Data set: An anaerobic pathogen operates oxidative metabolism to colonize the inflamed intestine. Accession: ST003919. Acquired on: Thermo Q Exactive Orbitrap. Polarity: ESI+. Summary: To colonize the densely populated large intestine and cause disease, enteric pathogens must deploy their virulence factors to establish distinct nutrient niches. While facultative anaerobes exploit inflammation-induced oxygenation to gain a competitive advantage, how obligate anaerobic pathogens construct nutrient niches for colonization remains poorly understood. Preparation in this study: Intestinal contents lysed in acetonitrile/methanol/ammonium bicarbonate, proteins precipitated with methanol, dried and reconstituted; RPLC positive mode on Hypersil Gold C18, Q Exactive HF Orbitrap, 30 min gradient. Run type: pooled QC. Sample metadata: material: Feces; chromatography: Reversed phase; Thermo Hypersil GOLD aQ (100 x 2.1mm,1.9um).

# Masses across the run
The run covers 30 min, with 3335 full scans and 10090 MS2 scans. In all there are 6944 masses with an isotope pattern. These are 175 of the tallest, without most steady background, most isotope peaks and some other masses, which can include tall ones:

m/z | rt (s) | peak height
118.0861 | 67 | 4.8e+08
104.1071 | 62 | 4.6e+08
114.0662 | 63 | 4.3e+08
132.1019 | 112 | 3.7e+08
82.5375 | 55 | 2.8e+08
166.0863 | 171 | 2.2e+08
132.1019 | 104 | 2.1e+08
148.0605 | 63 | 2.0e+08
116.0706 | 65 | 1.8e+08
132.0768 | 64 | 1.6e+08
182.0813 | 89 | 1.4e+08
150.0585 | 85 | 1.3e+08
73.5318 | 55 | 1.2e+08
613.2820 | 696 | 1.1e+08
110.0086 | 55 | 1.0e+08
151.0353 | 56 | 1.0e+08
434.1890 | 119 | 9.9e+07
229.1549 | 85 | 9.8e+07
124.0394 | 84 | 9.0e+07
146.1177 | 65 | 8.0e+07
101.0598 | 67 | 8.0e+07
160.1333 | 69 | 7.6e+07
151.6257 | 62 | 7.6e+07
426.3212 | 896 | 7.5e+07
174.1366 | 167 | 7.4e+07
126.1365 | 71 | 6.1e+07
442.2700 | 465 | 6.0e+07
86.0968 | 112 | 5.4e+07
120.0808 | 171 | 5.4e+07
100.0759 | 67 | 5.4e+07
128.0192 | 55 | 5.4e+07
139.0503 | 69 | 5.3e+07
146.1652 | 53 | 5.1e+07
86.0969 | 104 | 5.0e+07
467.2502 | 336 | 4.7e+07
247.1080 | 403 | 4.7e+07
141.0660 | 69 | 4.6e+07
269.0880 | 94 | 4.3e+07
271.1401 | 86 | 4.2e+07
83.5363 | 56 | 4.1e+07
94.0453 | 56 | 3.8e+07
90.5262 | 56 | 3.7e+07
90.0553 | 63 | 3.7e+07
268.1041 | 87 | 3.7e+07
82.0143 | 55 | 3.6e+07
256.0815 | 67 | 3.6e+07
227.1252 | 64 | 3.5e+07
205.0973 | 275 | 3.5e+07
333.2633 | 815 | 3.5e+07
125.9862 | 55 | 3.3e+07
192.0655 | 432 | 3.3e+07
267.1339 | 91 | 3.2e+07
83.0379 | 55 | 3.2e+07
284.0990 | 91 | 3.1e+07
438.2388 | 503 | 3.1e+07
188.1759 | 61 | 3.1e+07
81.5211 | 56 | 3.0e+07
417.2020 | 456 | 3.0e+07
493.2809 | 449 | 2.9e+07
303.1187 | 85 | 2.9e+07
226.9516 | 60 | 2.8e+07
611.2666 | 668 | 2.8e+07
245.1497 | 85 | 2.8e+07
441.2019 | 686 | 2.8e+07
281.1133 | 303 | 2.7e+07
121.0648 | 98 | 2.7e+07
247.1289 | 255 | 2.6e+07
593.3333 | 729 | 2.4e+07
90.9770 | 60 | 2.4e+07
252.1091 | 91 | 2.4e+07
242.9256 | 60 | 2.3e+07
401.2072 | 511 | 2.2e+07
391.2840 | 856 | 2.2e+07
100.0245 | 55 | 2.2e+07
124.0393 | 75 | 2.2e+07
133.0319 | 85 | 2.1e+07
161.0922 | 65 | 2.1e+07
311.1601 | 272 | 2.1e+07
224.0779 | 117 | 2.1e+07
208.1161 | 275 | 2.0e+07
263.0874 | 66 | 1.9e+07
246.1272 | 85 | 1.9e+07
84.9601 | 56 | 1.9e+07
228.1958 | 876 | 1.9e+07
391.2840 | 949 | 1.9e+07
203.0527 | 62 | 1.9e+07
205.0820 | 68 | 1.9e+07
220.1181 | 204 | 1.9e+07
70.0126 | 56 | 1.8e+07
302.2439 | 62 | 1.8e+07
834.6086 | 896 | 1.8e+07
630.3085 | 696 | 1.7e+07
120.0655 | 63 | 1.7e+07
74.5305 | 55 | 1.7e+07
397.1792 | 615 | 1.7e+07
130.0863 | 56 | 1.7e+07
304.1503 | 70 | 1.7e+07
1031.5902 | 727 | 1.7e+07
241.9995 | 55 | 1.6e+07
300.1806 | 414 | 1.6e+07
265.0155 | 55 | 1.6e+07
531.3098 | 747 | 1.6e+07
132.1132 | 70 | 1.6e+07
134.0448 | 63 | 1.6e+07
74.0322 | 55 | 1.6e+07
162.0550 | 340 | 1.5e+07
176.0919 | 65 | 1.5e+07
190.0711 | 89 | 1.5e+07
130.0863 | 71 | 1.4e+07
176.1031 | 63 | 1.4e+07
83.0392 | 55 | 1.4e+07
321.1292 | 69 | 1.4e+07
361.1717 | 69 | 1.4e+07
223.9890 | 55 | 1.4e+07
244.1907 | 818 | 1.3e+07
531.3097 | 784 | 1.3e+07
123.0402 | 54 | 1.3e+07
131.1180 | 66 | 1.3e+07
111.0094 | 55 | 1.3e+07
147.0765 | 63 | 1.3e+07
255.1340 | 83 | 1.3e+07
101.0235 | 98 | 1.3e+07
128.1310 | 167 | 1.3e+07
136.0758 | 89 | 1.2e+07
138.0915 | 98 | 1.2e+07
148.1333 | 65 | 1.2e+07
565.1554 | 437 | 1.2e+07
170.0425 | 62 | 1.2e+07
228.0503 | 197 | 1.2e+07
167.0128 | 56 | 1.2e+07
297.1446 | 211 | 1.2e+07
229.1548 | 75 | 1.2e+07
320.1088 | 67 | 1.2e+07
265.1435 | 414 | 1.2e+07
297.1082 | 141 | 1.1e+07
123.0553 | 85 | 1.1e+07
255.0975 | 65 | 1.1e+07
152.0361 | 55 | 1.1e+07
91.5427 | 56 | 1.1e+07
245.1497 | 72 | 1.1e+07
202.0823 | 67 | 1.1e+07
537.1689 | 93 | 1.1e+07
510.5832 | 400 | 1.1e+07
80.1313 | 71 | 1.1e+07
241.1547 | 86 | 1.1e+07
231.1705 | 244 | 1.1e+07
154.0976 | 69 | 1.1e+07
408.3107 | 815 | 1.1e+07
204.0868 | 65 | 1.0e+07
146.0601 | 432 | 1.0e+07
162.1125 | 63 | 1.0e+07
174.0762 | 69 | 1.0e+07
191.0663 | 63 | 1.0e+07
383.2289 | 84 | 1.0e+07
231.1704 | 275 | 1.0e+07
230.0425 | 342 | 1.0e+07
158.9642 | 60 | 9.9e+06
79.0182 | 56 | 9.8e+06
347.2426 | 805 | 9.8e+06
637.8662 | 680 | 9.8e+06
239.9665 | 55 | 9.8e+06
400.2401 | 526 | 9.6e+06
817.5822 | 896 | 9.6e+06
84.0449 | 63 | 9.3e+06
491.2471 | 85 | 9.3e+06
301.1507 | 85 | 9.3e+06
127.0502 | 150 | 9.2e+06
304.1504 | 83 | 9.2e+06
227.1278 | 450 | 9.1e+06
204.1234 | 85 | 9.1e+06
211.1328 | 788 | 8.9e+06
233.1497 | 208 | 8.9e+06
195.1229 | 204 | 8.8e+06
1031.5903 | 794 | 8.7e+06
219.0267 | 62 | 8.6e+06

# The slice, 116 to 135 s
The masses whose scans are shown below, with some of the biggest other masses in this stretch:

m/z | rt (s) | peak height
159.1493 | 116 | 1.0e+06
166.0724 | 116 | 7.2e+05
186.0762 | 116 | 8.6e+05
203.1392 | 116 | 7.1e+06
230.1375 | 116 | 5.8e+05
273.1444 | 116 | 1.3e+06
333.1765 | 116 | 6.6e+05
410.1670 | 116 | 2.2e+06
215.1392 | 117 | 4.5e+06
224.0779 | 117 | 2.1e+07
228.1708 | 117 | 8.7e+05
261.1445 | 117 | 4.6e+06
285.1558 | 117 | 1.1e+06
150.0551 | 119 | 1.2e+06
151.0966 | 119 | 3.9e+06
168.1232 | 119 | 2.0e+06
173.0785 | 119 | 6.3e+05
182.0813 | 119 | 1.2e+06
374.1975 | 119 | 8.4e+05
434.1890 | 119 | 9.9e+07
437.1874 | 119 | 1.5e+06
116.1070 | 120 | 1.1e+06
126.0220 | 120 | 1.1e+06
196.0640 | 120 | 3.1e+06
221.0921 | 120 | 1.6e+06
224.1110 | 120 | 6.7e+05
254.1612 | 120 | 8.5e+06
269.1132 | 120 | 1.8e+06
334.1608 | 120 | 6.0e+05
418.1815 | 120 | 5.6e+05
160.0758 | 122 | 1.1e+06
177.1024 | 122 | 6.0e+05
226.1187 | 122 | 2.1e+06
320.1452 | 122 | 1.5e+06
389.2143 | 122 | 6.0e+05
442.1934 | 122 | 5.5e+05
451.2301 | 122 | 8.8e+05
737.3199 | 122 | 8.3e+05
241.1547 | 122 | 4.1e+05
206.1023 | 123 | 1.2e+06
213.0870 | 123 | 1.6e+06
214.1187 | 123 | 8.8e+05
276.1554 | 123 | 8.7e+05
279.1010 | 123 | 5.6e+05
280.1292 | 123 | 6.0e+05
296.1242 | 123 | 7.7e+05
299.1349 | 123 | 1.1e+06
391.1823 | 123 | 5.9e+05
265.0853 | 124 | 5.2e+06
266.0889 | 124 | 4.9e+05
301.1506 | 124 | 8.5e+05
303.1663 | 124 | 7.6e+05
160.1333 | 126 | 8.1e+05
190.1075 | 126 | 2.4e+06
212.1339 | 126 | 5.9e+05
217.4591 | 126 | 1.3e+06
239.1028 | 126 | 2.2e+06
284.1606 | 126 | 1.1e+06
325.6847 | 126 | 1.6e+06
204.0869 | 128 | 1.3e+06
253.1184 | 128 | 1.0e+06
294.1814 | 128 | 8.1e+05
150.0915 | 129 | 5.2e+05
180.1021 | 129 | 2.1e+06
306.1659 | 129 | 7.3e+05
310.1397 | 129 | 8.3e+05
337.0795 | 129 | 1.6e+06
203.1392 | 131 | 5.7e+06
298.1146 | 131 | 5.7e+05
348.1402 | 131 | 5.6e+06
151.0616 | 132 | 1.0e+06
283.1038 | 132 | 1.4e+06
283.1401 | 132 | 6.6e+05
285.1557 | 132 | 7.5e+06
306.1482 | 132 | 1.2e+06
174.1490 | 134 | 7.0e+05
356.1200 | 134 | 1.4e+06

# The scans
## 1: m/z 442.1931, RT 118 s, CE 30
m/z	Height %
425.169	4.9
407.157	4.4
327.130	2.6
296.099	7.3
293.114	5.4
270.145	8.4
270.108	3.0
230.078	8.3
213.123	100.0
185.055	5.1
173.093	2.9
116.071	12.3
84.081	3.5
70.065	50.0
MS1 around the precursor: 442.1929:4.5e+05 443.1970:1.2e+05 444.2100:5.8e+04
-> Ion C18H28N5O8+, likely [M+H]+ of C18H27N5O8; structure open. Confidence 0.99.
Structure candidates for C18H27N5O8 [M+H]+, most likely first:
NC(CC(=O)NCC(=O)O)C(=O)NCC(=O)N1CCCC1C(=O)N1CCCC1C(=O)O (in silico): 0.13
NC(CC(=O)O)C(=O)NCC(=O)NCC(=O)N1CCCC1C(=O)N1CCCC1C(=O)O (in silico): 0.03
not listed: 0.84
Assigned peaks:
407.157 = C18H23N4O7+
296.099 = C11H14N5O5+
293.114 = C14H17N2O5+
270.145 = C12H20N3O4+
230.078 = C8H12N3O5+
213.123 = C10H17N2O3+
185.055 = C7H9N2O4+
116.071 = C5H10NO2+
70.065 = C4H8N+

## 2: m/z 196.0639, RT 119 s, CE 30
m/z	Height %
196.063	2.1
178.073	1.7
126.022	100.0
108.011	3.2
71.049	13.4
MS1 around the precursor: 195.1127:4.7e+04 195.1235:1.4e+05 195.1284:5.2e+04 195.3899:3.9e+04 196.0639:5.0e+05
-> Ion C6H14NO4S+, likely [M+H]+ of C6H13NO4S; structure open. Confidence 0.99.
Structure candidates for C6H13NO4S [M+H]+, most likely first:
2-(butanoylamino)ethanesulfonic acid, CCCC(=O)NCCS(=O)(=O)O (in silico): 0.14
not listed: 0.86
Assigned peaks:
196.063 = C6H14NO4S+ precursor
126.022 = C2H8NO3S+
71.049 = C4H7O+

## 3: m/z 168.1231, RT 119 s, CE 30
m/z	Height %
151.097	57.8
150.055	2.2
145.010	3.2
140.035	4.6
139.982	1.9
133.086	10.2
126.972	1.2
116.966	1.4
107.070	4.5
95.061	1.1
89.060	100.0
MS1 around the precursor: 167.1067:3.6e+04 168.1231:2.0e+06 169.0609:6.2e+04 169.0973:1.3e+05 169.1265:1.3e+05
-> Likely Triethylene glycol, OCCOCCOCCO (C6H14O4, [M+NH4]+). Confidence 0.81.
Structure candidates for C6H14O4 [M+NH4]+, most likely first:
Triethylene glycol, OCCOCCOCCO: 0.81
not listed: 0.19
Assigned peaks:
151.097 = C6H15O4+
133.086 = C6H13O3+
107.070 = C4H11O3+ (piece *OCCOCCO)
89.060 = C4H9O2+ (piece *CCOCCO)

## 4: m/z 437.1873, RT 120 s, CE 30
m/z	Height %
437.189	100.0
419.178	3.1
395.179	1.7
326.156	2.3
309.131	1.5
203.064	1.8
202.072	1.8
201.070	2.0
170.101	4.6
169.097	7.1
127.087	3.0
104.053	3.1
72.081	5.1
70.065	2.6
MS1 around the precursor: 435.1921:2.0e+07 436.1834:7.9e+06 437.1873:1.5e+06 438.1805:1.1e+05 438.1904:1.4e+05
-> Low-mass fragments fit 169.097 C8H13N2O2+, 127.087 C6H11N2O+, 72.081 C4H10N+, 70.065 C4H8N+. Often a marker: 70.065 (proline immonium); isomers are possible. No confident formula. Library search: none.

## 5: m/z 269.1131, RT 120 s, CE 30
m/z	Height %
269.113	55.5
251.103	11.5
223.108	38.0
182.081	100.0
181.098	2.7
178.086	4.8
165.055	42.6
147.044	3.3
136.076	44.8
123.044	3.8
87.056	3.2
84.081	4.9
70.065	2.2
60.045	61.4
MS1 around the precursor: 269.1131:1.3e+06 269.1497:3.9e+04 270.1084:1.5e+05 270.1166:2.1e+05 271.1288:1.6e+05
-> Neutral formula C12H16N2O5 ([M+H]+); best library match Ser-Tyr, SMILES NC(CO)C(=O)NC(Cc1ccc(O)cc1)C(=O)O.
Assigned peaks:
269.113 = C12H17N2O5+ precursor
251.103 = C12H15N2O4+
223.108 = C11H15N2O3+
182.081 = C9H12NO3+ (piece *NC(Cc1ccc(O)cc1)C(=O)O)
178.086 = C10H12NO2+
165.055 = C9H9O3+ (piece *C(Cc1ccc(O)cc1)C(=O)O)
147.044 = C9H7O2+
136.076 = C8H10NO+ tyrosine immonium
123.044 = C7H7O2+
87.056 = C3H7N2O+
60.045 = C2H6NO+

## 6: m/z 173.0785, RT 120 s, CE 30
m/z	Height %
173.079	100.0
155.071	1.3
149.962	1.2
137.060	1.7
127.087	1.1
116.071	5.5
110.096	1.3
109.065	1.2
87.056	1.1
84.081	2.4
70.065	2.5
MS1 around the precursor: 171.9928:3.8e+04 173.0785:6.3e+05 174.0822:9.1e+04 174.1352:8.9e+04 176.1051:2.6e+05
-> Appears at about the same time as scan 3, and the two masses fit one molecule, C6H14O4, as [M+NH4]+ there and [M+Na]+ here. Going by this scan only: Low-mass fragments fit 127.087 C6H11N2O+, 116.071 C5H10NO2+, 70.065 C4H8N+. Often a marker: 70.065 (proline immonium); isomers are possible. No confident formula. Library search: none.

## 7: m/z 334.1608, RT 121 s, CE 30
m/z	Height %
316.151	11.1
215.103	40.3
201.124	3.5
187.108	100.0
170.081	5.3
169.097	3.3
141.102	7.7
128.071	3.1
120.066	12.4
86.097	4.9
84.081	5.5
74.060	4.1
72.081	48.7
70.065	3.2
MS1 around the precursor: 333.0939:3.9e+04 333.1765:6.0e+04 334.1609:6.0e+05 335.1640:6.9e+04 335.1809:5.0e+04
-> Ion C13H24N3O7+, likely [M+H]+ of C13H23N3O7; structure open. Confidence 0.99.
Structure candidates for C13H23N3O7 [M+H]+, most likely first:
Asp-Val-Thr, CC(C)C(NC(=O)C(N)CC(=O)O)C(=O)NC(C(=O)O)C(C)O: 0.49
not listed: 0.51
Assigned peaks:
316.151 = C13H22N3O6+
215.103 = C9H15N2O4+
187.108 = C8H15N2O3+
170.081 = C8H12NO3+
141.102 = C7H13N2O+
120.066 = C4H10NO3+
86.097 = C5H12N+
84.081 = C5H10N+
74.060 = C3H8NO+
72.081 = C4H10N+

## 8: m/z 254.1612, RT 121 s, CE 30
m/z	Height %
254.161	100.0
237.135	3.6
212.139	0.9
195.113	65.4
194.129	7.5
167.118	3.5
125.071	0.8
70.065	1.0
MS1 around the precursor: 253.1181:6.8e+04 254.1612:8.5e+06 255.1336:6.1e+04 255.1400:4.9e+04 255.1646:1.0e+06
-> Tentatively Verpacamide A, NC(N)=NCCCC1NC(=O)C2CCCN2C1=O or a related isomer (C11H19N5O2, [M+H]+). Confidence 0.60.
Assigned peaks:
254.161 = C11H20N5O2+ precursor
237.135 = C11H17N4O2+
195.113 = C10H15N2O2+
194.129 = C10H16N3O+
167.118 = C9H15N2O+

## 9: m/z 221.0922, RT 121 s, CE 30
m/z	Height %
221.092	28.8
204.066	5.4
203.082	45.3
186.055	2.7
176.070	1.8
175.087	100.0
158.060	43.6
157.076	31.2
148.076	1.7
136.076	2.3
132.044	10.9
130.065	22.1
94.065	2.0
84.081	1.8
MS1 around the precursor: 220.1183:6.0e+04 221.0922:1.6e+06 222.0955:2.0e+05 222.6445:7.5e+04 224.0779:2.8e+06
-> Ion C11H13N2O3+, likely [M+H]+ of C11H12N2O3; structure open. Confidence 0.96. Class: Indoles and derivatives.
Structure candidates for C11H12N2O3 [M+H]+, most likely first:
Oxindolylalanine, NC(CC1C(=O)Nc2ccccc21)C(=O)O: 0.38
O=C(O)C1CC2c3ccccc3NOC2N1: 0.04
2-(3-amino-2-oxo-3,4-dihydro-1H-quinolin-4-yl)acetic acid, NC1C(=O)Nc2ccccc2C1CC(=O)O: 0.04
O=C(O)C1CC2(O)c3ccccc3NC2N1: 0.03
not listed: 0.51
Assigned peaks:
221.092 = C11H13N2O3+ precursor
204.066 = C11H10NO3+
203.082 = C11H11N2O2+
175.087 = C10H11N2O+
158.060 = C10H8NO+
157.076 = C10H9N2+
132.044 = C8H6NO+
130.065 = C9H8N+

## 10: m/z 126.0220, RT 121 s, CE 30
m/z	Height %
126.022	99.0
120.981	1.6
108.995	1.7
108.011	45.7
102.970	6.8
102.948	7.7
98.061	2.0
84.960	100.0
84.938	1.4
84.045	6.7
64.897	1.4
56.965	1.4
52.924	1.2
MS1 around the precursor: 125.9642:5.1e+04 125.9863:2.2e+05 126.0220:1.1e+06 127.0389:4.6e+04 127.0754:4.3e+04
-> Elutes with scan 2, which has this ion among its fragments, so it may be a piece formed before the scan. From this scan alone: Ion formula C2H8NO3S+; adduct and structure open.

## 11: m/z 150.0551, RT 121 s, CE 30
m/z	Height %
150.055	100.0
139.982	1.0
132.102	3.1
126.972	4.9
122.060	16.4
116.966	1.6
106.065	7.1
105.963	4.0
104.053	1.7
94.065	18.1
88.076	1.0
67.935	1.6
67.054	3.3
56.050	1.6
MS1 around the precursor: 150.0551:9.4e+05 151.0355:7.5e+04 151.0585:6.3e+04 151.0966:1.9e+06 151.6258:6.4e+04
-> Tentatively Pyridoxal, Cc1ncc(CO)c(C=O)c1O or a related isomer (C8H9NO3, [M+H-H2O]+). Confidence 0.52.
Structure candidates for C8H9NO3 [M+H-H2O]+, most likely first:
Pyridoxal, Cc1ncc(CO)c(C=O)c1O: 0.14
not listed: 0.86
Assigned peaks:
150.055 = C8H8NO2+ precursor
122.060 = C7H8NO+
106.065 = C7H8N+
94.065 = C6H8N+
67.054 = C5H7+

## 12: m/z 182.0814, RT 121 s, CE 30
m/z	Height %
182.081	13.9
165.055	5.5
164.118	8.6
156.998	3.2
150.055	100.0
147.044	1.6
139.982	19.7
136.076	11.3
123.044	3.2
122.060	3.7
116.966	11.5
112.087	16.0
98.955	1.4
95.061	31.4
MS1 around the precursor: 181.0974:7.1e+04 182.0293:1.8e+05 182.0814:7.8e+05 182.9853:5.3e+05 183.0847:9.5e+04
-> Elutes with scan 5, which has this ion among its fragments, so it may be a piece formed before the scan. Going by this scan only: Ion formula C9H12NO3+; adduct and structure open. Possibly formed in the source. Confidence 1.00.
Assigned peaks:
182.081 = C9H12NO3+ precursor
165.055 = C9H9O3+
150.055 = C8H8NO2+
136.076 = C8H10NO+

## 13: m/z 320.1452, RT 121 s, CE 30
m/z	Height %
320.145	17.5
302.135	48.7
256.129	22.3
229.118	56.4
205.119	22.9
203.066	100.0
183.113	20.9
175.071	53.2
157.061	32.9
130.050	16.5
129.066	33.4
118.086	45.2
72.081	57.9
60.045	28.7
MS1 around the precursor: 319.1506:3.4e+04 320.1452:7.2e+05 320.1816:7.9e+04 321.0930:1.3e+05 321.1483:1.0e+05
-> Ion C12H22N3O7+, likely [M+H]+ of C12H21N3O7; structure open. Confidence 0.97.
Assigned peaks:
320.145 = C12H22N3O7+ precursor
302.135 = C12H20N3O6+
256.129 = C11H18N3O4+
229.118 = C10H17N2O4+
205.119 = C8H17N2O4+
203.066 = C7H11N2O5+
183.113 = C9H15N2O2+
175.071 = C6H11N2O4+
157.061 = C6H9N2O3+
130.050 = C5H8NO3+
129.066 = C5H9N2O2+
118.086 = C5H12NO2+
72.081 = C4H10N+
60.045 = C2H6NO+

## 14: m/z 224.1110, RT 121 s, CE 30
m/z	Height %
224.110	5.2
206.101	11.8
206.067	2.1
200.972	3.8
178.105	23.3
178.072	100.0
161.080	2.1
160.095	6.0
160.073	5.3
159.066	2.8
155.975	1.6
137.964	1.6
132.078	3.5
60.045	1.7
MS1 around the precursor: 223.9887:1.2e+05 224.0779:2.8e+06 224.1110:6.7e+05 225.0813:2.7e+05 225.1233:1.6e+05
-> No confident formula. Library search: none. The spectrum may be mixed.

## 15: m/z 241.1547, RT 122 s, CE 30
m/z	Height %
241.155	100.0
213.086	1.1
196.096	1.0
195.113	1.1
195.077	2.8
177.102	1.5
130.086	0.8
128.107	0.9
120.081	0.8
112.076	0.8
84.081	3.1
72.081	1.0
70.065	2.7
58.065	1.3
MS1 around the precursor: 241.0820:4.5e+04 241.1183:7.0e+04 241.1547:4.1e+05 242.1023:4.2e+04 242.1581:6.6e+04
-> Ion formula probably C12H21N2O3+. Confidence 0.85.
Assigned peaks:
241.155 = C12H21N2O3+ precursor
196.096 = C10H14NO3+
195.113 = C10H15N2O2+
177.102 = C10H13N2O+
130.086 = C6H12NO2+
128.107 = C7H14NO+
120.081 = C8H10N+
112.076 = C6H10NO+
84.081 = C5H10N+
72.081 = C4H10N+
70.065 = C4H8N+
58.065 = C3H8N+

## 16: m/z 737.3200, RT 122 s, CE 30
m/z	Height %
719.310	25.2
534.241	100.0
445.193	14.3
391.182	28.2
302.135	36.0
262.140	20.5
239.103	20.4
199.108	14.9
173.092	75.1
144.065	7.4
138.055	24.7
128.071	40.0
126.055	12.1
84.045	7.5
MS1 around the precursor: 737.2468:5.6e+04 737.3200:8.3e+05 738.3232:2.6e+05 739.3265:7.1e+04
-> Tentatively CC(=O)NC1C(O)OC(CO)C(O)C1OC(C)C(=O)NC(C)C(=O)NC(CCC(=O)NC(CCCC(N)C(=O)O)C(=O)NC(C)C(=O)O)C(=O)O or a related isomer (C29H48N6O16, [M+H]+). Confidence 0.55.
Assigned peaks:
719.310 = C29H47N6O15+
534.241 = C21H36N5O11+
302.135 = C12H20N3O6+
262.140 = C10H20N3O5+
239.103 = C11H15N2O4+
199.108 = C9H15N2O3+
173.092 = C7H13N2O3+
144.065 = C6H10NO3+
138.055 = C7H8NO2+
128.071 = C6H10NO2+
126.055 = C6H8NO2+
84.045 = C4H6NO+

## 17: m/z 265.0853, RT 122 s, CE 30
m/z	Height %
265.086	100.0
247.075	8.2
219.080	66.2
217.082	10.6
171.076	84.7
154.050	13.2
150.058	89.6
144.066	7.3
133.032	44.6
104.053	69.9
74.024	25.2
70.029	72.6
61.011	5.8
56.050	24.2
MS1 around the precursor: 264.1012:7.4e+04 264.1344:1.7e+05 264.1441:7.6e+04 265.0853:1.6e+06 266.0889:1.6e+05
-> Likely CSCCC(NC(=O)CC(N)C(=O)O)C(=O)O (C9H16N2O5S, [M+H]+). Confidence 0.79.
Structure candidates for C9H16N2O5S [M+H]+, most likely first:
CSCCC(NC(=O)CC(N)C(=O)O)C(=O)O: 0.79
not listed: 0.21
Assigned peaks:
265.086 = C9H17N2O5S+ precursor
247.075 = C9H15N2O4S+
219.080 = C8H15N2O3S+
217.082 = C8H13N2O5+
171.076 = C7H11N2O3+
154.050 = C7H8NO3+
150.058 = C5H12NO2S+ (piece *NC(CCSC)C(=O)O)
144.066 = C6H10NO3+
133.032 = C5H9O2S+ (piece *C(CCSC)C(=O)O)
104.053 = C4H10NS+
74.024 = C2H4NO2+
70.029 = C3H4NO+
61.011 = C2H5S+
56.050 = C3H6N+

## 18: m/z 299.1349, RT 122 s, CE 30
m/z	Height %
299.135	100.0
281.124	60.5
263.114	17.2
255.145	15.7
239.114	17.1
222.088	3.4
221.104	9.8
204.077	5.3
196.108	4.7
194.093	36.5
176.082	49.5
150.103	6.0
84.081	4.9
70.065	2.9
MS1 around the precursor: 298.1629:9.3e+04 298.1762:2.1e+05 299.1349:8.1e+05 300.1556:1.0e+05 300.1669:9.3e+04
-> Ion C12H19N4O5+, likely [M+H]+ of C12H18N4O5; structure open. Confidence 0.98.
Assigned peaks:
299.135 = C12H19N4O5+ precursor
281.124 = C12H17N4O4+
263.114 = C12H15N4O3+
255.145 = C11H19N4O3+
239.114 = C10H15N4O3+
222.088 = C10H12N3O3+
221.104 = C10H13N4O2+
204.077 = C10H10N3O2+
196.108 = C9H14N3O2+
194.093 = C9H12N3O2+
176.082 = C9H10N3O+
150.103 = C8H12N3+
84.081 = C5H10N+
70.065 = C4H8N+

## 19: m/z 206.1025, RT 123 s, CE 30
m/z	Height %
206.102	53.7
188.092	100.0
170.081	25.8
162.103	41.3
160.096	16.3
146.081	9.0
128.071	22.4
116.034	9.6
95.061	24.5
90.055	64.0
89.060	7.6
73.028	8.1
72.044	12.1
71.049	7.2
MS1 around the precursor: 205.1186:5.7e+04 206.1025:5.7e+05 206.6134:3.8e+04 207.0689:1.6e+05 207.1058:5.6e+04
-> Ion C8H16NO5+, likely [M+H]+ of C8H15NO5; structure open. Confidence 0.97. Class: Carboxylic acids and derivatives.
Structure candidates for C8H15NO5 [M+H]+, most likely first:
3-[(2,3-dihydroxy-3-methylbutanoyl)amino]propanoic acid, CC(C)(O)C(O)C(=O)NCCC(=O)O: 0.12
3-[(2,4-dihydroxy-3-methylbutanoyl)amino]propanoic acid, CC(CO)C(O)C(=O)NCCC(=O)O: 0.05
not listed: 0.83
Assigned peaks:
206.102 = C8H16NO5+ precursor
188.092 = C8H14NO4+
170.081 = C8H12NO3+
160.096 = C7H14NO3+
146.081 = C6H12NO3+
128.071 = C6H10NO2+
116.034 = C4H6NO3+
90.055 = C3H8NO2+
89.060 = C4H9O2+
73.028 = C3H5O2+
72.044 = C3H6NO+
71.049 = C4H7O+

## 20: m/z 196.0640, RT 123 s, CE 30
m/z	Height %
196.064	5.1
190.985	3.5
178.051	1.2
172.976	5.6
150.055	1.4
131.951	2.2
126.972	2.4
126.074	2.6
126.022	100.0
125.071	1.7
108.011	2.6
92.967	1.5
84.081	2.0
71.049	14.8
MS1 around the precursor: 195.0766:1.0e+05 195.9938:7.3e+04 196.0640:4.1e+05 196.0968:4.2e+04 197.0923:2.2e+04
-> Ion formula probably C6H14NO4S+. The call may need more than this one scan. Confidence 0.84.
Structure candidates for C6H13NO4S [M+H]+, most likely first:
2-(butanoylamino)ethanesulfonic acid, CCCC(=O)NCCS(=O)(=O)O (in silico): 0.10
not listed: 0.90
Assigned peaks:
196.064 = C6H14NO4S+ precursor
126.022 = C2H8NO3S+
71.049 = C4H7O+

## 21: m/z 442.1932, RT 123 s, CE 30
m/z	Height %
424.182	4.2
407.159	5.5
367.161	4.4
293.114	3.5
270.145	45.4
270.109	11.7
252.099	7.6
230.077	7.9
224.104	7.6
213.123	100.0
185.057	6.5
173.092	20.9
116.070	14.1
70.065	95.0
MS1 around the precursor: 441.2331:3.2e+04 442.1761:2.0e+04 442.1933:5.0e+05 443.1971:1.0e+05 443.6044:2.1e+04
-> Ion C18H28N5O8+, likely [M+H]+ of C18H27N5O8; structure open. Confidence 1.00.
Structure candidates for C18H27N5O8 [M+H]+, most likely first:
NC(CC(=O)NCC(=O)O)C(=O)NCC(=O)N1CCCC1C(=O)N1CCCC1C(=O)O (in silico): 0.13
NC(CC(=O)O)C(=O)NCC(=O)NCC(=O)N1CCCC1C(=O)N1CCCC1C(=O)O (in silico): 0.03
not listed: 0.84
Assigned peaks:
424.182 = C18H26N5O7+
367.161 = C16H23N4O6+
270.145 = C12H20N3O4+
270.109 = C11H16N3O5+
252.099 = C11H14N3O4+
230.077 = C8H12N3O5+
224.104 = C10H14N3O3+
213.123 = C10H17N2O3+
185.057 = C7H9N2O4+
173.092 = C7H13N2O3+
116.070 = C5H10NO2+
70.065 = C4H8N+

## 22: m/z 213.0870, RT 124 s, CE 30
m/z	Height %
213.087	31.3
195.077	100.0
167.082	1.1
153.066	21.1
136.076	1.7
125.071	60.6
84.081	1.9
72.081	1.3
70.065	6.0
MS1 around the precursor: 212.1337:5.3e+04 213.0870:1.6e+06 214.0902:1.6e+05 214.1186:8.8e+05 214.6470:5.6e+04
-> Ion formula C9H13N2O4+; adduct and structure open. Confidence 1.00.
Assigned peaks:
213.087 = C9H13N2O4+ precursor
195.077 = C9H11N2O3+
153.066 = C7H9N2O2+
125.071 = C6H9N2O+
70.065 = C4H8N+

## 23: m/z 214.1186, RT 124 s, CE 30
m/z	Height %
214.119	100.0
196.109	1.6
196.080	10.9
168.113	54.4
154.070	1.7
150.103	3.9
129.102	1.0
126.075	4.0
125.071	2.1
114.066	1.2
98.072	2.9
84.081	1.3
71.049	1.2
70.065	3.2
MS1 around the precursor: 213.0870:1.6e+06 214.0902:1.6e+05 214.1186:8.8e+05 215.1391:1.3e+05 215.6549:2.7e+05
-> Ion C9H16N3O3+, likely [M+H]+ of C9H15N3O3; structure open. Confidence 0.96.
Assigned peaks:
214.119 = C9H16N3O3+ precursor
168.113 = C8H14N3O+
150.103 = C8H12N3+
98.072 = C4H8N3+
70.065 = C4H8N+

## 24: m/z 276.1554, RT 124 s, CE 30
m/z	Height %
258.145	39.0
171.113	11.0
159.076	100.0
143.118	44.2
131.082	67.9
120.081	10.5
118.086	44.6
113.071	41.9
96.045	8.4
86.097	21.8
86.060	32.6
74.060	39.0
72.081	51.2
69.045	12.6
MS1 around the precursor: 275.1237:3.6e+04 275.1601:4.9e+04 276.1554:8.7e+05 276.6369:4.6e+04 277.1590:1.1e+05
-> Ion C11H22N3O5+, likely [M+H]+ of C11H21N3O5; structure open. Confidence 0.98.
Structure candidates for C11H21N3O5 [M+H]+, most likely first:
Gly-Thr-Val, CC(C)C(NC(=O)C(NC(=O)CN)C(C)O)C(=O)O: 0.29
Ser-Ala-Val, CC(NC(=O)C(N)CO)C(=O)NC(C(=O)O)C(C)C: 0.13
Ala-Ser-Val, CC(N)C(=O)NC(CO)C(=O)NC(C(=O)O)C(C)C: 0.03
not listed: 0.55
Assigned peaks:
258.145 = C11H20N3O4+
171.113 = C8H15N2O2+
159.076 = C6H11N2O3+
143.118 = C7H15N2O+
131.082 = C5H11N2O2+
120.081 = C8H10N+
118.086 = C5H12NO2+
113.071 = C5H9N2O+
96.045 = C5H6NO+
86.097 = C5H12N+
86.060 = C4H8NO+
74.060 = C3H8NO+
72.081 = C4H10N+
69.045 = C3H5N2+

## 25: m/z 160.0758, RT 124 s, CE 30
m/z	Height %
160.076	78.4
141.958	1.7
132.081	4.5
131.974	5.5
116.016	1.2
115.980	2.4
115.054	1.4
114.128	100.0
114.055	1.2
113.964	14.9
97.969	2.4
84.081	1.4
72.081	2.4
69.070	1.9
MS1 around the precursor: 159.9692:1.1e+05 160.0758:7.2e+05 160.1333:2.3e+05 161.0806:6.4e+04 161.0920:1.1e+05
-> Ion formula probably C10H10NO+.

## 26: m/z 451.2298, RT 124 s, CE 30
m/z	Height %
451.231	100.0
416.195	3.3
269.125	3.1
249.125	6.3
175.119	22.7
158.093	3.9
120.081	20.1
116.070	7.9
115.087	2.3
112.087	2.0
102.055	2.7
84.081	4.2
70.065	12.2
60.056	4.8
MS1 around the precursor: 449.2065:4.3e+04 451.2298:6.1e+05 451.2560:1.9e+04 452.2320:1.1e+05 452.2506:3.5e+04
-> Tentatively Phe-Glu-Arg, NC(N)=NCCCC(NC(=O)C(CCC(=O)O)NC(=O)C(N)Cc1ccccc1)C(=O)O or a related isomer (C20H30N6O6, [M+H]+). Confidence 0.52. Class: Polypeptides.
Assigned peaks:
451.231 = C20H31N6O6+ precursor
416.195 = C20H26N5O5+
269.125 = C11H17N4O4+
249.125 = C13H17N2O3+
175.119 = C6H15N4O2+
158.093 = C6H12N3O2+
120.081 = C8H10N+
116.070 = C5H10NO2+
115.087 = C5H11N2O+
112.087 = C5H10N3+
102.055 = C4H8NO2+
84.081 = C5H10N+
70.065 = C4H8N+

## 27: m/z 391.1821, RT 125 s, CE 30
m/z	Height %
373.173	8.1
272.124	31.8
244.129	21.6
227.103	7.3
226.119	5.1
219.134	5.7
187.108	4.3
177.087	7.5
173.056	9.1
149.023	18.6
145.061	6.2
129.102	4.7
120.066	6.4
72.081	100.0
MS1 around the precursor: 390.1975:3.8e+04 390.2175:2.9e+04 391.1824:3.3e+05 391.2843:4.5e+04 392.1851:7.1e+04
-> Appears at about the same time as scan 16, which has this ion among its fragments, so it may be a piece broken off in the ion source. Without that clue: Ion C15H27N4O8+, likely [M+H]+ of C15H26N4O8; structure open. Confidence 1.00.
Structure candidates for C15H26N4O8 [M+H]+, most likely first:
CC(C)C(NC(=O)C(CC(=O)O)NC(=O)CN)C(=O)NC(C(=O)O)C(C)O (in silico): 0.15
not listed: 0.85
Assigned peaks:
373.173 = C15H25N4O7+
272.124 = C11H18N3O5+
244.129 = C10H18N3O4+
227.103 = C10H15N2O4+
226.119 = C10H16N3O3+
219.134 = C9H19N2O4+
187.108 = C8H15N2O3+
177.087 = C6H13N2O4+
173.056 = C6H9N2O4+
149.023 = C8H5O3+
145.061 = C5H9N2O3+
129.102 = C6H13N2O+
120.066 = C4H10NO3+
72.081 = C4H10N+

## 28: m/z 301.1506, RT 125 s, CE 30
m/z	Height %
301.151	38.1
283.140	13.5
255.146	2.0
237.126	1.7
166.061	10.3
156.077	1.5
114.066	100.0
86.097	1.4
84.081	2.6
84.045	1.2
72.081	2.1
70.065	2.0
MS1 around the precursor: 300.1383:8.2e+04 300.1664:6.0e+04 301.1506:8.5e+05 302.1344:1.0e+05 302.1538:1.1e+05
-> Ion C12H21N4O5+, likely [M+H]+ of C12H20N4O5; structure open. Confidence 0.83.
Assigned peaks:
301.151 = C12H21N4O5+ precursor
283.140 = C12H19N4O4+
166.061 = C7H8N3O2+
114.066 = C4H8N3O+

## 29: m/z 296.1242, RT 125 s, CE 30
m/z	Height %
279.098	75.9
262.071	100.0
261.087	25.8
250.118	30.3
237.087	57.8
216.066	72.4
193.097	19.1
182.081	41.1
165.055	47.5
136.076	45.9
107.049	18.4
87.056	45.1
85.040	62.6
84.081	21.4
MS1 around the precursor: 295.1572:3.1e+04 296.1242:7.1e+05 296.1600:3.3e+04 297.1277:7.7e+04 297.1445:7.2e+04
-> Ion formula C13H18N3O5+; adduct and structure open. Confidence 1.00.
Assigned peaks:
279.098 = C13H15N2O5+
261.087 = C13H13N2O4+
250.118 = C12H16N3O3+
237.087 = C11H13N2O4+
216.066 = C12H10NO3+
193.097 = C10H13N2O2+
182.081 = C9H12NO3+
165.055 = C9H9O3+
136.076 = C8H10NO+
107.049 = C7H7O+
87.056 = C3H7N2O+
85.040 = C3H5N2O+
84.081 = C5H10N+

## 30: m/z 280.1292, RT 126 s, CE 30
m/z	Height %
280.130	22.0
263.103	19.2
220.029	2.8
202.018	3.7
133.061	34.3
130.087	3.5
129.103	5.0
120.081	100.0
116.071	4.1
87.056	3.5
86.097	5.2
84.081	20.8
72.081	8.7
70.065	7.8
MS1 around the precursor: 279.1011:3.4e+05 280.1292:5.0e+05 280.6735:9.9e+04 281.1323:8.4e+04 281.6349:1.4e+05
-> Tentatively Phe-Asn, NC(=O)CC(NC(=O)C(N)Cc1ccccc1)C(=O)O or a related isomer (C13H17N3O4, [M+H]+). Confidence 0.58.
Assigned peaks:
280.130 = C13H18N3O4+ precursor
263.103 = C13H15N2O4+
133.061 = C4H9N2O3+
129.103 = C6H13N2O+
120.081 = C8H10N+
116.071 = C5H10NO2+
86.097 = C5H12N+
84.081 = C5H10N+
72.081 = C4H10N+
70.065 = C4H8N+

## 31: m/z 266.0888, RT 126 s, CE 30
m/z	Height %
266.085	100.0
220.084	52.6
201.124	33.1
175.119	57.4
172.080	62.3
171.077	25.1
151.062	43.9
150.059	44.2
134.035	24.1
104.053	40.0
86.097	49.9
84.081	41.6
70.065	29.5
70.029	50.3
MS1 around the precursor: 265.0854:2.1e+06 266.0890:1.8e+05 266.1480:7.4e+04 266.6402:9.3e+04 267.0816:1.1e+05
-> Likely CSCCC(NC(=O)CC(N)C(=O)O)C(=O)O (C9H16N2O5S, [M+H]+). The selected precursor is its M+1 isotope peak. Confidence 0.73. The spectrum may be mixed.

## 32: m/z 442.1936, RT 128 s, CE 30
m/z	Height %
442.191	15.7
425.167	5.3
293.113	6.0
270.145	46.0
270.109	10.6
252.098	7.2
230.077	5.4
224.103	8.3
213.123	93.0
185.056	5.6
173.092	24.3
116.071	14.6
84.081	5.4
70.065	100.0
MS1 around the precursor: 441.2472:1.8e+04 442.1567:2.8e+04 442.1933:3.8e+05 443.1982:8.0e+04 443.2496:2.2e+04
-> Ion C18H28N5O8+, likely [M+H]+ of C18H27N5O8; structure open. Confidence 0.99.
Structure candidates for C18H27N5O8 [M+H]+, most likely first:
NC(CC(=O)NCC(=O)O)C(=O)NCC(=O)N1CCCC1C(=O)N1CCCC1C(=O)O (in silico): 0.13
NC(CC(=O)O)C(=O)NCC(=O)NCC(=O)N1CCCC1C(=O)N1CCCC1C(=O)O (in silico): 0.03
not listed: 0.84
Assigned peaks:
442.191 = C18H28N5O8+ precursor
425.167 = C18H25N4O8+
293.113 = C14H17N2O5+
270.145 = C12H20N3O4+
270.109 = C11H16N3O5+
252.098 = C11H14N3O4+
230.077 = C8H12N3O5+
224.103 = C10H14N3O3+
213.123 = C10H17N2O3+
185.056 = C7H9N2O4+
173.092 = C7H13N2O3+
116.071 = C5H10NO2+
84.081 = C5H10N+
70.065 = C4H8N+

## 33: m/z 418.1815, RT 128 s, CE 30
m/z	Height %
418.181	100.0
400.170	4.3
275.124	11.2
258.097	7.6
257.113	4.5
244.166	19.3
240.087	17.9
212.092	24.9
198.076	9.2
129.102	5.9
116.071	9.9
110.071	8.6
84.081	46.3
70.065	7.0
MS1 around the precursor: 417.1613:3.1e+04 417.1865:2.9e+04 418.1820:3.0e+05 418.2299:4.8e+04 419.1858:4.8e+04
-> Ion C17H28N3O9+, likely [M+H]+ of C17H27N3O9; structure open. Confidence 0.97.
Assigned peaks:
418.181 = C17H28N3O9+ precursor
275.124 = C11H19N2O6+
258.097 = C11H16NO6+
257.113 = C11H17N2O5+
244.166 = C11H22N3O3+
240.087 = C11H14NO5+
212.092 = C10H14NO4+
198.076 = C9H12NO4+
129.102 = C6H13N2O+
116.071 = C5H10NO2+
110.071 = C5H8N3+
84.081 = C5H10N+
70.065 = C4H8N+

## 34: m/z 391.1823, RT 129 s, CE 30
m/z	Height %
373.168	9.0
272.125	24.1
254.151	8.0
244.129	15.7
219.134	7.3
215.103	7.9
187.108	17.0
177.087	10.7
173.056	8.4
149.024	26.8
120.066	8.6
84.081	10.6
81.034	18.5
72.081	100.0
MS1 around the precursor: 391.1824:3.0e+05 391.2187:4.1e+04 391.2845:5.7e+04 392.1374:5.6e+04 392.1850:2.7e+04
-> Appears at about the same time as scan 16, whose fragments include this mass, so it may be a piece formed before the scan. Going by this scan only: Ion C15H27N4O8+, likely [M+H]+ of C15H26N4O8; structure open. Confidence 0.98.
Structure candidates for C15H26N4O8 [M+H]+, most likely first:
CC(C)C(NC(=O)C(CC(=O)O)NC(=O)CN)C(=O)NC(C(=O)O)C(C)O (in silico): 0.15
not listed: 0.85
Assigned peaks:
272.125 = C11H18N3O5+
254.151 = C12H20N3O3+
244.129 = C10H18N3O4+
219.134 = C9H19N2O4+
215.103 = C9H15N2O4+
187.108 = C8H15N2O3+
177.087 = C6H13N2O4+
173.056 = C6H9N2O4+
149.024 = C8H5O3+
120.066 = C4H10NO3+
84.081 = C5H10N+
81.034 = C5H5O+
72.081 = C4H10N+

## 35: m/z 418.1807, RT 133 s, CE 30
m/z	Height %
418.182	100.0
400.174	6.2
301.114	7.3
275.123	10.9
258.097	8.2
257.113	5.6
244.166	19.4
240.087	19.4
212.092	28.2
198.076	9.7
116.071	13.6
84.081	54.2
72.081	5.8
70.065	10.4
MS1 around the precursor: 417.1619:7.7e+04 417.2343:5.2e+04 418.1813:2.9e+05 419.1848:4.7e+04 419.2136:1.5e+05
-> Ion C17H28N3O9+, likely [M+H]+ of C17H27N3O9; structure open. Confidence 0.96.
Assigned peaks:
418.182 = C17H28N3O9+ precursor
275.123 = C11H19N2O6+
258.097 = C11H16NO6+
257.113 = C11H17N2O5+
244.166 = C11H22N3O3+
240.087 = C11H14NO5+
212.092 = C10H14NO4+
198.076 = C9H12NO4+
116.071 = C5H10NO2+
84.081 = C5H10N+
72.081 = C4H10N+
70.065 = C4H8N+

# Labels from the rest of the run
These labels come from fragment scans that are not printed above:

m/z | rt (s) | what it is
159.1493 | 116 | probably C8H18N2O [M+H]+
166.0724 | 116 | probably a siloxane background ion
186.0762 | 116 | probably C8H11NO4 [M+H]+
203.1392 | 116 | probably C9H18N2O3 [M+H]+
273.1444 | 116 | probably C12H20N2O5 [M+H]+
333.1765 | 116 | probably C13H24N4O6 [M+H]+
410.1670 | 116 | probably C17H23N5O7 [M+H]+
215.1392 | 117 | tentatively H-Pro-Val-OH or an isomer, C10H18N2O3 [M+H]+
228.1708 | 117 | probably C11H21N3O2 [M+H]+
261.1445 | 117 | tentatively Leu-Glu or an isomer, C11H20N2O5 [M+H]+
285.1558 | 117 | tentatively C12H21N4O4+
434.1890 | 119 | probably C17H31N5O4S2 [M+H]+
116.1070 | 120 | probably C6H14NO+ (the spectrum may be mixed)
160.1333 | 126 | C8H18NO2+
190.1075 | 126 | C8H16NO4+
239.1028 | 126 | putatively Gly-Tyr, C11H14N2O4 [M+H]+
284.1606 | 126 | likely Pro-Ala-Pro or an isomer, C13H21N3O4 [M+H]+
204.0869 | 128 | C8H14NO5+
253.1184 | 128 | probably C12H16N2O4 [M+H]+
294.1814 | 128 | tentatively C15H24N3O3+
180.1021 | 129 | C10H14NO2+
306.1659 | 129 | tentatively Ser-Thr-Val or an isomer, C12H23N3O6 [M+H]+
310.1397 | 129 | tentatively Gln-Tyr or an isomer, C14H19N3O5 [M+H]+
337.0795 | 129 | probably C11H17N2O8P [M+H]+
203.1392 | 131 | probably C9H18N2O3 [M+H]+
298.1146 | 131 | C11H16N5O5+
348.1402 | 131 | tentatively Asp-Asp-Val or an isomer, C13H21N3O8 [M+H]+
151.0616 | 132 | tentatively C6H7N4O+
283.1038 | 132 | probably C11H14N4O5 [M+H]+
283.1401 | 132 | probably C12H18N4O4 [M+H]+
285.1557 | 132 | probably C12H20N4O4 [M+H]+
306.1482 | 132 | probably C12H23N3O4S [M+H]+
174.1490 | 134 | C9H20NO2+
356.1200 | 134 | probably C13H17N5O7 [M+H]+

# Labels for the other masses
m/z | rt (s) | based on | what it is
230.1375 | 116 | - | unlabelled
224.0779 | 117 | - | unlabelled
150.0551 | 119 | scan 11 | tentatively Pyridoxal or an isomer, C8H9NO3 [M+H-H2O]+
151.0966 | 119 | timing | probably [M+H]+ of the molecule that gives 168.1232 (likely Triethylene glycol), usually a lab contaminant
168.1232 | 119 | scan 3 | likely Triethylene glycol, C6H14O4 [M+NH4]+, usually a lab contaminant
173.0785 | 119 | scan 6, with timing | probably [M+Na]+ of the molecule that gives 168.1232 (likely Triethylene glycol), usually a lab contaminant
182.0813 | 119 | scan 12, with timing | C9H12NO3+, probably an in-source fragment of the molecule that gives 269.1132 (putatively Ser-Tyr)
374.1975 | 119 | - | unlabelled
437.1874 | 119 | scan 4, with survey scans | probably an isotope peak of 434.1890
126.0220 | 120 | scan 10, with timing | C2H8NO3S+, probably an in-source fragment of the molecule that gives 196.0640 (C6H13NO4S)
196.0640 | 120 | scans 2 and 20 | probably C6H13NO4S [M+H]+
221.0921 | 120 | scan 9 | probably C11H12N2O3 [M+H]+
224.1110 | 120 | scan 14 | unlabelled
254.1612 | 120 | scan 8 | tentatively Verpacamide A or an isomer, C11H19N5O2 [M+H]+
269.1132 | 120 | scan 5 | putatively Ser-Tyr, C12H16N2O5 [M+H]+
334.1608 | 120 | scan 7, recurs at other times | probably C13H23N3O7 [M+H]+ (perhaps background, or a peak's tail)
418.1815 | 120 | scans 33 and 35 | probably C17H27N3O9 [M+H]+
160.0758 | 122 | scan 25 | tentatively C10H10NO+
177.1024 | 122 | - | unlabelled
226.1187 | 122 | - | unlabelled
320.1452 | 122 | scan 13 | probably C12H21N3O7 [M+H]+
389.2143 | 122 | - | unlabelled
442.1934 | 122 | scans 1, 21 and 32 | probably C18H27N5O8 [M+H]+
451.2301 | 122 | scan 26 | tentatively Phe-Glu-Arg or an isomer, C20H30N6O6 [M+H]+
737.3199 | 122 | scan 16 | tentatively CC(=O)NC1C(O)OC(CO)C(O)C1OC(C)C(=O)NC(C)C(=O)NC(CCC(=O)NC(CCCC(N)C(=O)O)C(=O)NC(C)C(=O)O)C(=O)O or an isomer, C29H48N6O16 [M+H]+
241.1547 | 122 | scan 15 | tentatively C12H21N2O3+
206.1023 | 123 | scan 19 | probably C8H15NO5 [M+H]+
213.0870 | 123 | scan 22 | C9H13N2O4+
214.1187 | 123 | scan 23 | probably C9H15N3O3 [M+H]+
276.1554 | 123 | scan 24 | probably C11H21N3O5 [M+H]+
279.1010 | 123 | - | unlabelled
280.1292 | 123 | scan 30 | tentatively Phe-Asn or an isomer, C13H17N3O4 [M+H]+
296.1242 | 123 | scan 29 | C13H18N3O5+
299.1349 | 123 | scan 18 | probably C12H18N4O5 [M+H]+
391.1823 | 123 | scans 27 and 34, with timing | C15H27N4O8+, probably an in-source fragment of the molecule that gives 737.3199 (C29H48N6O16)
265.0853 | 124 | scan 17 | likely CSCCC(NC(=O)CC(N)C(=O)O)C(=O)O, C9H16N2O5S [M+H]+
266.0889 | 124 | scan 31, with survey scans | probably an isotope peak of 265.0853
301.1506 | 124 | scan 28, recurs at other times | probably C12H20N4O5 [M+H]+ (perhaps background, or a peak's tail)
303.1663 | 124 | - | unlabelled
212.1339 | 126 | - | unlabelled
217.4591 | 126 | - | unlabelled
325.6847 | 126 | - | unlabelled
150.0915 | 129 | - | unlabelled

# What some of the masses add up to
- At 119 s, 3 masses probably come from one molecule, likely Triethylene glycol (C6H14O4), usually a lab contaminant: 168.1232 [M+NH4]+, 151.0966 [M+H]+ and 173.0785 [M+Na]+.
- At 120 s, 2 masses probably come from one molecule, putatively Ser-Tyr (C12H16N2O5): 269.1132 [M+H]+ and 182.0813 fragment.
- At 120 s, 2 masses probably come from one molecule, C6H13NO4S: 196.0640 [M+H]+ and 126.0220 fragment.
- At 122 s, 2 masses probably come from one molecule, tentatively CC(=O)NC1C(O)OC(CO)C(O)C1OC(C)C(=O)NC(C)C(=O)NC(CCC(=O)NC(CCCC(N)C(=O)O)C(=O)NC(C)C(=O)O)C(=O)O or an isomer (C29H48N6O16): 737.3199 [M+H]+ and 391.1823 fragment.